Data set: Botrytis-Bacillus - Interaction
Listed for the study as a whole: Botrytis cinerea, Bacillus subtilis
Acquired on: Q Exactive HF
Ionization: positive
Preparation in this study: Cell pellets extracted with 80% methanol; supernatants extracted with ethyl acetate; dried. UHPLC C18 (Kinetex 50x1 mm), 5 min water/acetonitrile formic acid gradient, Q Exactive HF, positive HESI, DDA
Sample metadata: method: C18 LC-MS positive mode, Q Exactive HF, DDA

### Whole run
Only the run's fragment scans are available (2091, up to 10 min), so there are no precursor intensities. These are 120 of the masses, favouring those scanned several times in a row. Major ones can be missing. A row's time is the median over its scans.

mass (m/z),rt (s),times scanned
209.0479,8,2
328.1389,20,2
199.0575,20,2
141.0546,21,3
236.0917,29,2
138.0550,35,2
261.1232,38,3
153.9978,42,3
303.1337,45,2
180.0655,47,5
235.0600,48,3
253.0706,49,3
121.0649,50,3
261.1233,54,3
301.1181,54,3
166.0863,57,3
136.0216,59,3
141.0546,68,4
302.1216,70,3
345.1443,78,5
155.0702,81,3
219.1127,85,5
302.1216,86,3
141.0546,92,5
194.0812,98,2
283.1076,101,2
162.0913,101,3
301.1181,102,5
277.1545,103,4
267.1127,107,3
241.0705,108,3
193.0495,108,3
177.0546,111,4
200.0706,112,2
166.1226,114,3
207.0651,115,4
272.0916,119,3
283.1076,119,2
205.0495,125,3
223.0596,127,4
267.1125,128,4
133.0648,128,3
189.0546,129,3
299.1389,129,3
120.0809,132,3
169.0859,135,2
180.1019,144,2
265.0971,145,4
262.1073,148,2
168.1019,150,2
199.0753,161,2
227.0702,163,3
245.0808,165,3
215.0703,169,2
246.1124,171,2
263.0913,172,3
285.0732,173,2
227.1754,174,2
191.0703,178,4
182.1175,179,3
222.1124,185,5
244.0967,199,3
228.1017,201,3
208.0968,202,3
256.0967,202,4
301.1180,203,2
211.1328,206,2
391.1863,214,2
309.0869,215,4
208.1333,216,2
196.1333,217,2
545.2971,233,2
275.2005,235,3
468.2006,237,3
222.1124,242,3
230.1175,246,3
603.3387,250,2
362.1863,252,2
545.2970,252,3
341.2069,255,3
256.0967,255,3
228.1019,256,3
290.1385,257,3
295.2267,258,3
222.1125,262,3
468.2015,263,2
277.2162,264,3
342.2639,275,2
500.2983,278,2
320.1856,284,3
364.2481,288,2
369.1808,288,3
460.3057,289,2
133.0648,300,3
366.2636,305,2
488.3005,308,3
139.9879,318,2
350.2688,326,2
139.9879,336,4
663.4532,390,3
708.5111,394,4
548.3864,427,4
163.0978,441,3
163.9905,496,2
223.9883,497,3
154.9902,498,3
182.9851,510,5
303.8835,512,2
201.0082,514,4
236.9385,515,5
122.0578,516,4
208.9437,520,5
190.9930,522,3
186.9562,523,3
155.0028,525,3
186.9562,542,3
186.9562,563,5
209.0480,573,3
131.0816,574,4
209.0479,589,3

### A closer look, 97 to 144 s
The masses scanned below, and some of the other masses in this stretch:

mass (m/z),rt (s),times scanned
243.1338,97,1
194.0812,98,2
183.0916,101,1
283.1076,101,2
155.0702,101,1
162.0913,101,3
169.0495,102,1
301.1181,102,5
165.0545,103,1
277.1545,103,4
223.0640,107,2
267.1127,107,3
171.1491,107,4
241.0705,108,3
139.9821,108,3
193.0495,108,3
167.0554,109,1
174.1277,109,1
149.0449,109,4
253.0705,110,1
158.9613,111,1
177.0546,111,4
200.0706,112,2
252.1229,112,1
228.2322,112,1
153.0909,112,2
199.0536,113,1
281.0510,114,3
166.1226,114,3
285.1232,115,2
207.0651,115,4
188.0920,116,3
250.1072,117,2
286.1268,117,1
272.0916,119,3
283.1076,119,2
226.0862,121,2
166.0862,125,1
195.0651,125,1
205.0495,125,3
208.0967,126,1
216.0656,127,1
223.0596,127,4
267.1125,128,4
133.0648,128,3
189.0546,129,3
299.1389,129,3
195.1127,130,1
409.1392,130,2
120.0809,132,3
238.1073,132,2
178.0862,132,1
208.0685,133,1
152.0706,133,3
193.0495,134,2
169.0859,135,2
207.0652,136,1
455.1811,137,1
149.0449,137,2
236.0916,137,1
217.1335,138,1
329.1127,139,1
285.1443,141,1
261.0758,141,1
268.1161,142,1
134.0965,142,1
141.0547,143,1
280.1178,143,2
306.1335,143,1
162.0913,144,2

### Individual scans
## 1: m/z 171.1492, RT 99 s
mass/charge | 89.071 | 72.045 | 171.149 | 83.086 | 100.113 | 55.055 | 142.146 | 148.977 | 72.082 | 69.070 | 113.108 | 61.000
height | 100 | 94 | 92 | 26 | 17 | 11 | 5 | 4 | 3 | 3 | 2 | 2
C9H19N2O+; most likely C9H18N2O as [M+H]+. No structure assigned. Estimated probability 0.89.
Structure candidates for C9H18N2O [M+H]+, most likely first:
- 3-Cyclohexyl-1,1-dimethylurea, CN(C)C(=O)NC1CCCCC1 0.28
- other 0.72

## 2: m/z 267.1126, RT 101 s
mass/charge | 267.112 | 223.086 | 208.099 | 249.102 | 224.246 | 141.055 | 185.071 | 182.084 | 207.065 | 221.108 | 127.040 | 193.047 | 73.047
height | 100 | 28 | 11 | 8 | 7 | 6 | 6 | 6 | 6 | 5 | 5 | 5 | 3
Neutral losses: H2O to 249.102, CH2O2 to 221.108. Ion formula C16H15N2O2+; adduct and structure open. A better scan would help confirm this.

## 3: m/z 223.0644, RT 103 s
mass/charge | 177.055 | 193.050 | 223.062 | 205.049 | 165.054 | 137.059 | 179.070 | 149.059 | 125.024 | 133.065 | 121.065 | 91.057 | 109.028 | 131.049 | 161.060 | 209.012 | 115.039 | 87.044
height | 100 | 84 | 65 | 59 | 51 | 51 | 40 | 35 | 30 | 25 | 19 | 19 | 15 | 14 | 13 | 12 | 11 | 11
Likely calcium adduct ion: CaC10H15O3+. Estimated probability 0.51.

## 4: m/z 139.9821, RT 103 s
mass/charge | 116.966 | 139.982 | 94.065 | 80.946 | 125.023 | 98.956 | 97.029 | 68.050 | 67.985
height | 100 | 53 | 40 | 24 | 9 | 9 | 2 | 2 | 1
Reads as inorganic or metal-containing ion. Estimated probability 0.80.

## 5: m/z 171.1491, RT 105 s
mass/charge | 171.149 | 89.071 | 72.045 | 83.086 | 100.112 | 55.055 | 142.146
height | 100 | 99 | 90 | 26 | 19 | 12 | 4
C9H19N2O+; most likely C9H18N2O as [M+H]+. No structure assigned. Estimated probability 0.90.
Structure candidates for C9H18N2O [M+H]+, most likely first:
- 3-Cyclohexyl-1,1-dimethylurea, CN(C)C(=O)NC1CCCCC1 0.28
- other 0.72

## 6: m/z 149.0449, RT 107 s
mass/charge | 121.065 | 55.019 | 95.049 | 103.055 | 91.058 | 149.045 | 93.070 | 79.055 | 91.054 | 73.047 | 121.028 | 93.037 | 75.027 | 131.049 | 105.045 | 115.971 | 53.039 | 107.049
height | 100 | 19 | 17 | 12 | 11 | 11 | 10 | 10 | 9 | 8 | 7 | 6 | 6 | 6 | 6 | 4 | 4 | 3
Small ions: 105.045 C6H5N2+, 95.049 C6H7O+, 79.055 C6H7+. No formula scored well. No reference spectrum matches.

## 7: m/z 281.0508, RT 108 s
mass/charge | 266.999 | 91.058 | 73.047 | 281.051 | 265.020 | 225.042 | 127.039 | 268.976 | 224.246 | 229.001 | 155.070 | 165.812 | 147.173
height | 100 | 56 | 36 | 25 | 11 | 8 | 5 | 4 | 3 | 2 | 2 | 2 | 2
Reads as siloxane background ion. Estimated probability 0.95.

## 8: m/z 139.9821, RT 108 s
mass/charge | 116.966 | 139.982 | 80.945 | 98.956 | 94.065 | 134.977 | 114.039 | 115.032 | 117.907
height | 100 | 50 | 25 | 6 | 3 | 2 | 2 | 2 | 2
Reads as inorganic or metal-containing ion. Estimated probability 0.80.

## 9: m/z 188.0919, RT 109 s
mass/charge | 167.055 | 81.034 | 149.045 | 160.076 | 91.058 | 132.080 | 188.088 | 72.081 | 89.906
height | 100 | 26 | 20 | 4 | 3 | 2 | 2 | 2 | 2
Reads as siloxane background ion. Estimated probability 0.95.

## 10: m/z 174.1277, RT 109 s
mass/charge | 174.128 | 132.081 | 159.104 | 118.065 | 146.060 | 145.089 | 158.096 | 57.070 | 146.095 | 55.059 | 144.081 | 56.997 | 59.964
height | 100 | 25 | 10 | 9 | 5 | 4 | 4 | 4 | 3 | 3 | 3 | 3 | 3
Neutral losses: C3H6 to 132.081, C4H8 to 118.065. [M+H]+ of C12H15N, probably 2,2,4-Trimethyl-1,2-dihydroquinoline, CC1=CC(C)(C)Nc2ccccc21. Estimated probability 0.84.
Structure candidates for C12H15N [M+H]+, most likely first:
- 2,2,4-Trimethyl-1,2-dihydroquinoline, CC1=CC(C)(C)Nc2ccccc21 0.84
- other 0.16

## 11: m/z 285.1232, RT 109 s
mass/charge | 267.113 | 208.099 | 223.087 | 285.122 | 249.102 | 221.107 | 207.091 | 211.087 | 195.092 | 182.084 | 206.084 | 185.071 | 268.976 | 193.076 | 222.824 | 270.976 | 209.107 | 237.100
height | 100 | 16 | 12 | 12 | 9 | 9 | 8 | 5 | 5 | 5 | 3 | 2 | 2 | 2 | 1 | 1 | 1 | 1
Neutral losses: H2O to 267.113. [M+H]+ of C16H16N2O3; a weak lead is Fusarindole D, O=C(CCC(O)CO)c1nccc2c1[nH]c1ccccc12 or something close to it. Estimated probability 0.51. Likely class: Harmala alkaloids.
Structure candidates for C16H16N2O3 [M+H]+, most likely first:
- Fusarindole D, O=C(CCC(O)CO)c1nccc2c1[nH]c1ccccc12 0.31
- Fusarindole E, O=C(c1nccc2c1[nH]c1ccccc12)C(O)CCCO 0.08
- CC(O)C(O)CC(=O)c1nccc2c1[nH]c1ccccc12 (in silico) 0.03
- other 0.58

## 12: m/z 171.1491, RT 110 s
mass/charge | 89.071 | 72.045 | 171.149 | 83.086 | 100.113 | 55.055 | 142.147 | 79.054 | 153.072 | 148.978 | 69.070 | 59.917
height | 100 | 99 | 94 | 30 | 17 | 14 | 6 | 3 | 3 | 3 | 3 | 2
C9H19N2O+; most likely C9H18N2O as [M+H]+. No structure assigned. Estimated probability 0.89.
Structure candidates for C9H18N2O [M+H]+, most likely first:
- 3-Cyclohexyl-1,1-dimethylurea, CN(C)C(=O)NC1CCCCC1 0.28
- other 0.72

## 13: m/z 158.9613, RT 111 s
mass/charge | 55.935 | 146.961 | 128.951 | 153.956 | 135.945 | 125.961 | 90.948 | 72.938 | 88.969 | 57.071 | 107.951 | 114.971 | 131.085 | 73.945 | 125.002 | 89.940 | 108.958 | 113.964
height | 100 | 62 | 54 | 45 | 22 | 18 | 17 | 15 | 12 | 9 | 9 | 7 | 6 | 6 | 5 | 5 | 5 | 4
Reads as inorganic or metal-containing ion. Estimated probability 0.80.

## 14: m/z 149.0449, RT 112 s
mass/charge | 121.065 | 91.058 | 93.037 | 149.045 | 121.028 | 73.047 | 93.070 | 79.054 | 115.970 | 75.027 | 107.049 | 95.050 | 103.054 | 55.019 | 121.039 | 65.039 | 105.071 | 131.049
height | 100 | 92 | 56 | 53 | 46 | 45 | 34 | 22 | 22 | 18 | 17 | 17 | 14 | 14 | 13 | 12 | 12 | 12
Small ions: 95.050 C6H7O+, 79.054 C6H7+. No formula scored well. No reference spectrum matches.

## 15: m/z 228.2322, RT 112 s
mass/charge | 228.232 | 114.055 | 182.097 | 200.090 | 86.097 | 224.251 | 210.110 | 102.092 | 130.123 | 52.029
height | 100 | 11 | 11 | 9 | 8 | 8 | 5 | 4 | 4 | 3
Ion formula C14H30NO+; adduct and structure open. A better scan would help confirm this.

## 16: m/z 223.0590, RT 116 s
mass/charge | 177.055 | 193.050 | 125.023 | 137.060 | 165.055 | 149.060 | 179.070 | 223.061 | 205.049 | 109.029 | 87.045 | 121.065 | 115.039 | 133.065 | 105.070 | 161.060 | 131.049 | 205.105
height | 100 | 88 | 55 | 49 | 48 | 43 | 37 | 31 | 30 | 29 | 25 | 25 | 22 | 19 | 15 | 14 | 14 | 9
Neutral losses: CH2O to 193.050, CH2O2 to 177.055, C2H2O3 to 149.060, C3H2O3 to 137.060. Small ions: 125.023 C6H5O3+, 121.065 C8H9O+, 115.039 C5H7O3+, 109.029 C6H5O2+, 87.045 C4H7O2+. No formula scored well. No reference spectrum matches.

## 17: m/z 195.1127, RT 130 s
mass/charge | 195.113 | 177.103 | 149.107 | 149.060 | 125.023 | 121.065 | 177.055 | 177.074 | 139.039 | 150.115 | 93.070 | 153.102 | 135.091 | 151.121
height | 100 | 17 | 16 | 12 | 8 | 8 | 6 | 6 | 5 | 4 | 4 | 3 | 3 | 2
Ion formula C10H15N2O2+; adduct and structure open. Estimated probability 1.00.

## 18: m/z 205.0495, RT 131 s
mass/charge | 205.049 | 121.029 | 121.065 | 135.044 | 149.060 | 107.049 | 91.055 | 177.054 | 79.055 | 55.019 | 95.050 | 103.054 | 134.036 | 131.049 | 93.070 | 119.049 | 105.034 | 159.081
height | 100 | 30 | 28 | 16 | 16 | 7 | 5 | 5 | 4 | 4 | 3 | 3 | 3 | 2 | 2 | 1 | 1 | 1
Ion formula C11H9O4+; adduct and structure open. Estimated probability 1.00.

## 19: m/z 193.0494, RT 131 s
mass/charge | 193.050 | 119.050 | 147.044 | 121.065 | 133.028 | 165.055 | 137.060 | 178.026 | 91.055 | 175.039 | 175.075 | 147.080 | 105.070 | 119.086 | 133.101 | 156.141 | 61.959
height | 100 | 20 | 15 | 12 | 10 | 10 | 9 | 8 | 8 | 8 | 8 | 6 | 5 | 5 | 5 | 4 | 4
Assigned ions: 147.044 C9H7O2+, 121.065 C8H9O+, 119.050 C8H7O+. C10H9O4+; most likely C10H8O4 as [M+H]+. No structure assigned. Estimated probability 0.96. Likely class: Coumarins and derivatives.
Structure candidates for C10H8O4 [M+H]+, most likely first:
- COc1ccc2ccc(=O)oc2c1O 0.08
- 8-hydroxy-3-methoxychromen-2-one, COc1cc2cccc(O)c2oc1=O 0.05
- Isoscopoletin, COc1cc2oc(=O)ccc2cc1O 0.04
- other 0.83

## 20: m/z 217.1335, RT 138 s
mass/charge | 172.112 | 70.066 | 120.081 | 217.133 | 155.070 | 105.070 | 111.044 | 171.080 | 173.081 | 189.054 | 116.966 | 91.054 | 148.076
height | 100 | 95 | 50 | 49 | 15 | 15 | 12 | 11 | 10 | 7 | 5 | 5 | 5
Neutral losses: CH3NO to 172.112. C13H17N2O+; most likely C13H16N2O as [M+H]+. No structure assigned. Estimated probability 0.75.

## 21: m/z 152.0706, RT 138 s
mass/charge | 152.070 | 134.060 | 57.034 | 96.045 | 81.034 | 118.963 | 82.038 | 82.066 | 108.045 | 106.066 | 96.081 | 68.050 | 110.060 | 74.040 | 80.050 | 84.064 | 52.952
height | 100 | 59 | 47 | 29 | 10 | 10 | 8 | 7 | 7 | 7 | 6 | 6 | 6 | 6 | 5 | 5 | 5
Neutral losses: H2O to 134.060, C2H2O to 110.060, CH2O2 to 106.066. C8H10NO2+; most likely C8H9NO2 as [M+H]+. No structure assigned. Estimated probability 0.72.
Structure candidates for C8H9NO2 [M+H]+, most likely first:
- 5-propanoyl-1H-pyrrole-2-carbaldehyde, CCC(=O)c1ccc(C=O)[nH]1 0.28
- 4-propanoyl-1H-pyrrole-2-carbaldehyde, CCC(=O)c1c[nH]c(C=O)c1 0.07
- 1-(1H-pyrrol-2-yl)butane-1,2-dione, CCC(=O)C(=O)c1ccc[nH]1 0.06
- other 0.59

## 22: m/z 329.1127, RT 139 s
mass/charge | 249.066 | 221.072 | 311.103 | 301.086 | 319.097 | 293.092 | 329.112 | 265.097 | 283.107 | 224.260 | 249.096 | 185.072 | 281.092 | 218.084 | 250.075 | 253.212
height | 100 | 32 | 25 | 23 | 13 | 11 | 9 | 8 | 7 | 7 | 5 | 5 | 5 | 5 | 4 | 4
Neutral losses: H2O to 311.103, 2 H2O to 293.092. C17H17N2O5+; most likely C17H16N2O5 as [M+H]+. No structure assigned. A better scan would help confirm this. Estimated probability 0.84.

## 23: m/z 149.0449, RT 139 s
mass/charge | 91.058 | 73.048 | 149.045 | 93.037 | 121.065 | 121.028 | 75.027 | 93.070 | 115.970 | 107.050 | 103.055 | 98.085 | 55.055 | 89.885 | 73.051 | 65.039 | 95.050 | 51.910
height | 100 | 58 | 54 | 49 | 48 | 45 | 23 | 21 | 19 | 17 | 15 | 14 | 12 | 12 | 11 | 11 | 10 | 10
Small ions: 95.050 C6H7O+. No formula scored well. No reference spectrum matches.

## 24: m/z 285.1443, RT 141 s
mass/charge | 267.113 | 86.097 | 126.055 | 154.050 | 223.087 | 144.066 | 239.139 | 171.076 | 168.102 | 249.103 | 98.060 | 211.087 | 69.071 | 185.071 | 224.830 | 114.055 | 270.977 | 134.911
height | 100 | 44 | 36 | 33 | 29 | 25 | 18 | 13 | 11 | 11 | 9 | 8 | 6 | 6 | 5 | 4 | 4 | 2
Neutral losses: CH2O2 to 239.139. Best ion formula, uncertain: C13H21N2O5+. Estimated probability 0.55.
Structure candidates for C13H20N2O5 [M+H]+, most likely first:
- CCC(C)C(NC(=O)CCN1C(=O)CCC1=O)C(=O)O 0.06
- CCC(C)C(NC(=O)C(C)N1C(=O)CCC1=O)C(=O)O 0.04
- other 0.90

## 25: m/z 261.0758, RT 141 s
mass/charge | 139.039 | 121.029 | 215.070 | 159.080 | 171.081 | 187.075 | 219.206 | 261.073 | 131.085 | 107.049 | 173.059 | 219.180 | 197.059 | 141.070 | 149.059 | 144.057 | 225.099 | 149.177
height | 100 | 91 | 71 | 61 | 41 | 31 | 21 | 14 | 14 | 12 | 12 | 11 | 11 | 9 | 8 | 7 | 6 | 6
Neutral losses: CH2O2 to 215.070. Assigned product ions: 139.039 C7H7O3+, 121.029 C7H5O2+. C14H13O5+; most likely C14H12O5 as [M+H]+. No structure assigned. Estimated probability 0.72.

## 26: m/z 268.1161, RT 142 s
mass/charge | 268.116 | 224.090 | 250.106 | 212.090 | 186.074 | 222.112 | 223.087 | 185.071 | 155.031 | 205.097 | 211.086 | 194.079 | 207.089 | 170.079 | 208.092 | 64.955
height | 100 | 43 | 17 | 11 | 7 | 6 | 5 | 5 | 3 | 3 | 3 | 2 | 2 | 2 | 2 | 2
Neutral losses: H2O to 250.106, CH2O2 to 222.112. Ion formula C16H15N2O2+; adduct and structure open. What was isolated is the M+1 isotope of that ion.

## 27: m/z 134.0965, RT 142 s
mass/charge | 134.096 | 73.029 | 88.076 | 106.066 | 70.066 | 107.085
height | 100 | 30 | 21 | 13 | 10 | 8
Neutral losses: HCN to 107.085, C2H4 to 106.066. Ion formula C9H12N+; adduct and structure open.

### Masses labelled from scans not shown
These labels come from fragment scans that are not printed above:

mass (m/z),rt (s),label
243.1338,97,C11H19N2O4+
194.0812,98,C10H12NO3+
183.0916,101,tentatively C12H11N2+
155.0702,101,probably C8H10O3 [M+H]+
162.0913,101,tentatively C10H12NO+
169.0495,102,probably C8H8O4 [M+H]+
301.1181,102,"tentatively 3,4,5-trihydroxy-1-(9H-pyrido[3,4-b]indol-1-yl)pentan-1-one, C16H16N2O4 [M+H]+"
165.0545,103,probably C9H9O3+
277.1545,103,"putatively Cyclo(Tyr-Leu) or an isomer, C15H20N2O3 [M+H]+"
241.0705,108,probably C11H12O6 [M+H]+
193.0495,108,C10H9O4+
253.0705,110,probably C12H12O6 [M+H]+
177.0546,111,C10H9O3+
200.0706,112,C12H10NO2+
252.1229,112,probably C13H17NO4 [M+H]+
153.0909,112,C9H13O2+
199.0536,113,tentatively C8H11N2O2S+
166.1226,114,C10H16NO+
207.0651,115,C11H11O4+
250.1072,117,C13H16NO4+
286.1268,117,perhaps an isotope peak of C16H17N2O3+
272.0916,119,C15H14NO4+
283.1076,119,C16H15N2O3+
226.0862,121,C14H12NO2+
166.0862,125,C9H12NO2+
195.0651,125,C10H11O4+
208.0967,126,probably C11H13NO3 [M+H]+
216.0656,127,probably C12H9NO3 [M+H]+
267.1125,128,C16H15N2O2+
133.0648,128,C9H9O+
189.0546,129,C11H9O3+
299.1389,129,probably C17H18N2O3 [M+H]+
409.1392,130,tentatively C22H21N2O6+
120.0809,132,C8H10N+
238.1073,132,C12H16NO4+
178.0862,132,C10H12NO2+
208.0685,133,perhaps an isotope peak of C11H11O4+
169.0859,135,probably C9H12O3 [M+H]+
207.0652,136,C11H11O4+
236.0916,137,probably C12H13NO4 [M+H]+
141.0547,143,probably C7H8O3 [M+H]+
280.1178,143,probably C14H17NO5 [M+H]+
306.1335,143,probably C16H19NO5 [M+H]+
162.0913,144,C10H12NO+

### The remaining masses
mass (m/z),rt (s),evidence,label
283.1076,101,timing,probably [M+H-H2O]+ of the molecule that gives 301.1181 (C16H16N2O4)
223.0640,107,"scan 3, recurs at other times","probably a calcium adduct ion (perhaps background, or a peak's tail)"
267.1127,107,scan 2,probably C16H15N2O2+
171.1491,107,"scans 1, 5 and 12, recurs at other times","probably C9H18N2O [M+H]+ (perhaps background, or a peak's tail)"
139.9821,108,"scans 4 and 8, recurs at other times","probably an inorganic or metal-containing ion (perhaps background, or a peak's tail)"
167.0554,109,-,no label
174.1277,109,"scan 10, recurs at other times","likely 2,2,4-Trimethyl-1,2-dihydroquinoline, C12H15N [M+H]+, usually a lab contaminant (perhaps background, or a peak's tail)"
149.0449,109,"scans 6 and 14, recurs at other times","no label (perhaps background, or a peak's tail)"
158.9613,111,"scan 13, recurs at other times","probably an inorganic or metal-containing ion (perhaps background, or a peak's tail)"
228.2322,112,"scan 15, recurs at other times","probably C14H30NO+ (perhaps background, or a peak's tail)"
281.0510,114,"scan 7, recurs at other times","probably a siloxane background ion (perhaps background, or a peak's tail)"
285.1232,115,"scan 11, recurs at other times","tentatively Fusarindole D or an isomer, C16H16N2O3 [M+H]+ (perhaps background, or a peak's tail)"
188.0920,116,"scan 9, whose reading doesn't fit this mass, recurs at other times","no label (perhaps background, or a peak's tail)"
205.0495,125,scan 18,C11H9O4+
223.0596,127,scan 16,no label
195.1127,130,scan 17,C10H15N2O2+
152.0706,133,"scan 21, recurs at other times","probably C8H9NO2 [M+H]+ (perhaps background, or a peak's tail)"
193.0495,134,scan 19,probably C10H8O4 [M+H]+
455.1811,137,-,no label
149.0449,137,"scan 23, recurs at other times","no label (perhaps background, or a peak's tail)"
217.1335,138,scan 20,probably C13H16N2O [M+H]+
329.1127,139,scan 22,probably C17H16N2O5 [M+H]+
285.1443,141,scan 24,tentatively C13H21N2O5+
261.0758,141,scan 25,probably C14H12O5 [M+H]+
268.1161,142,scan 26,perhaps an isotope peak of C16H15N2O2+
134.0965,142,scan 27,probably C9H12N+

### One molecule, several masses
- At 102 s, 2 masses probably come from one molecule, tentatively 3,4,5-trihydroxy-1-(9H-pyrido[3,4-b]indol-1-yl)pentan-1-one (C16H16N2O4): 301.1181 [M+H]+ and 283.1076 [M+H-H2O]+.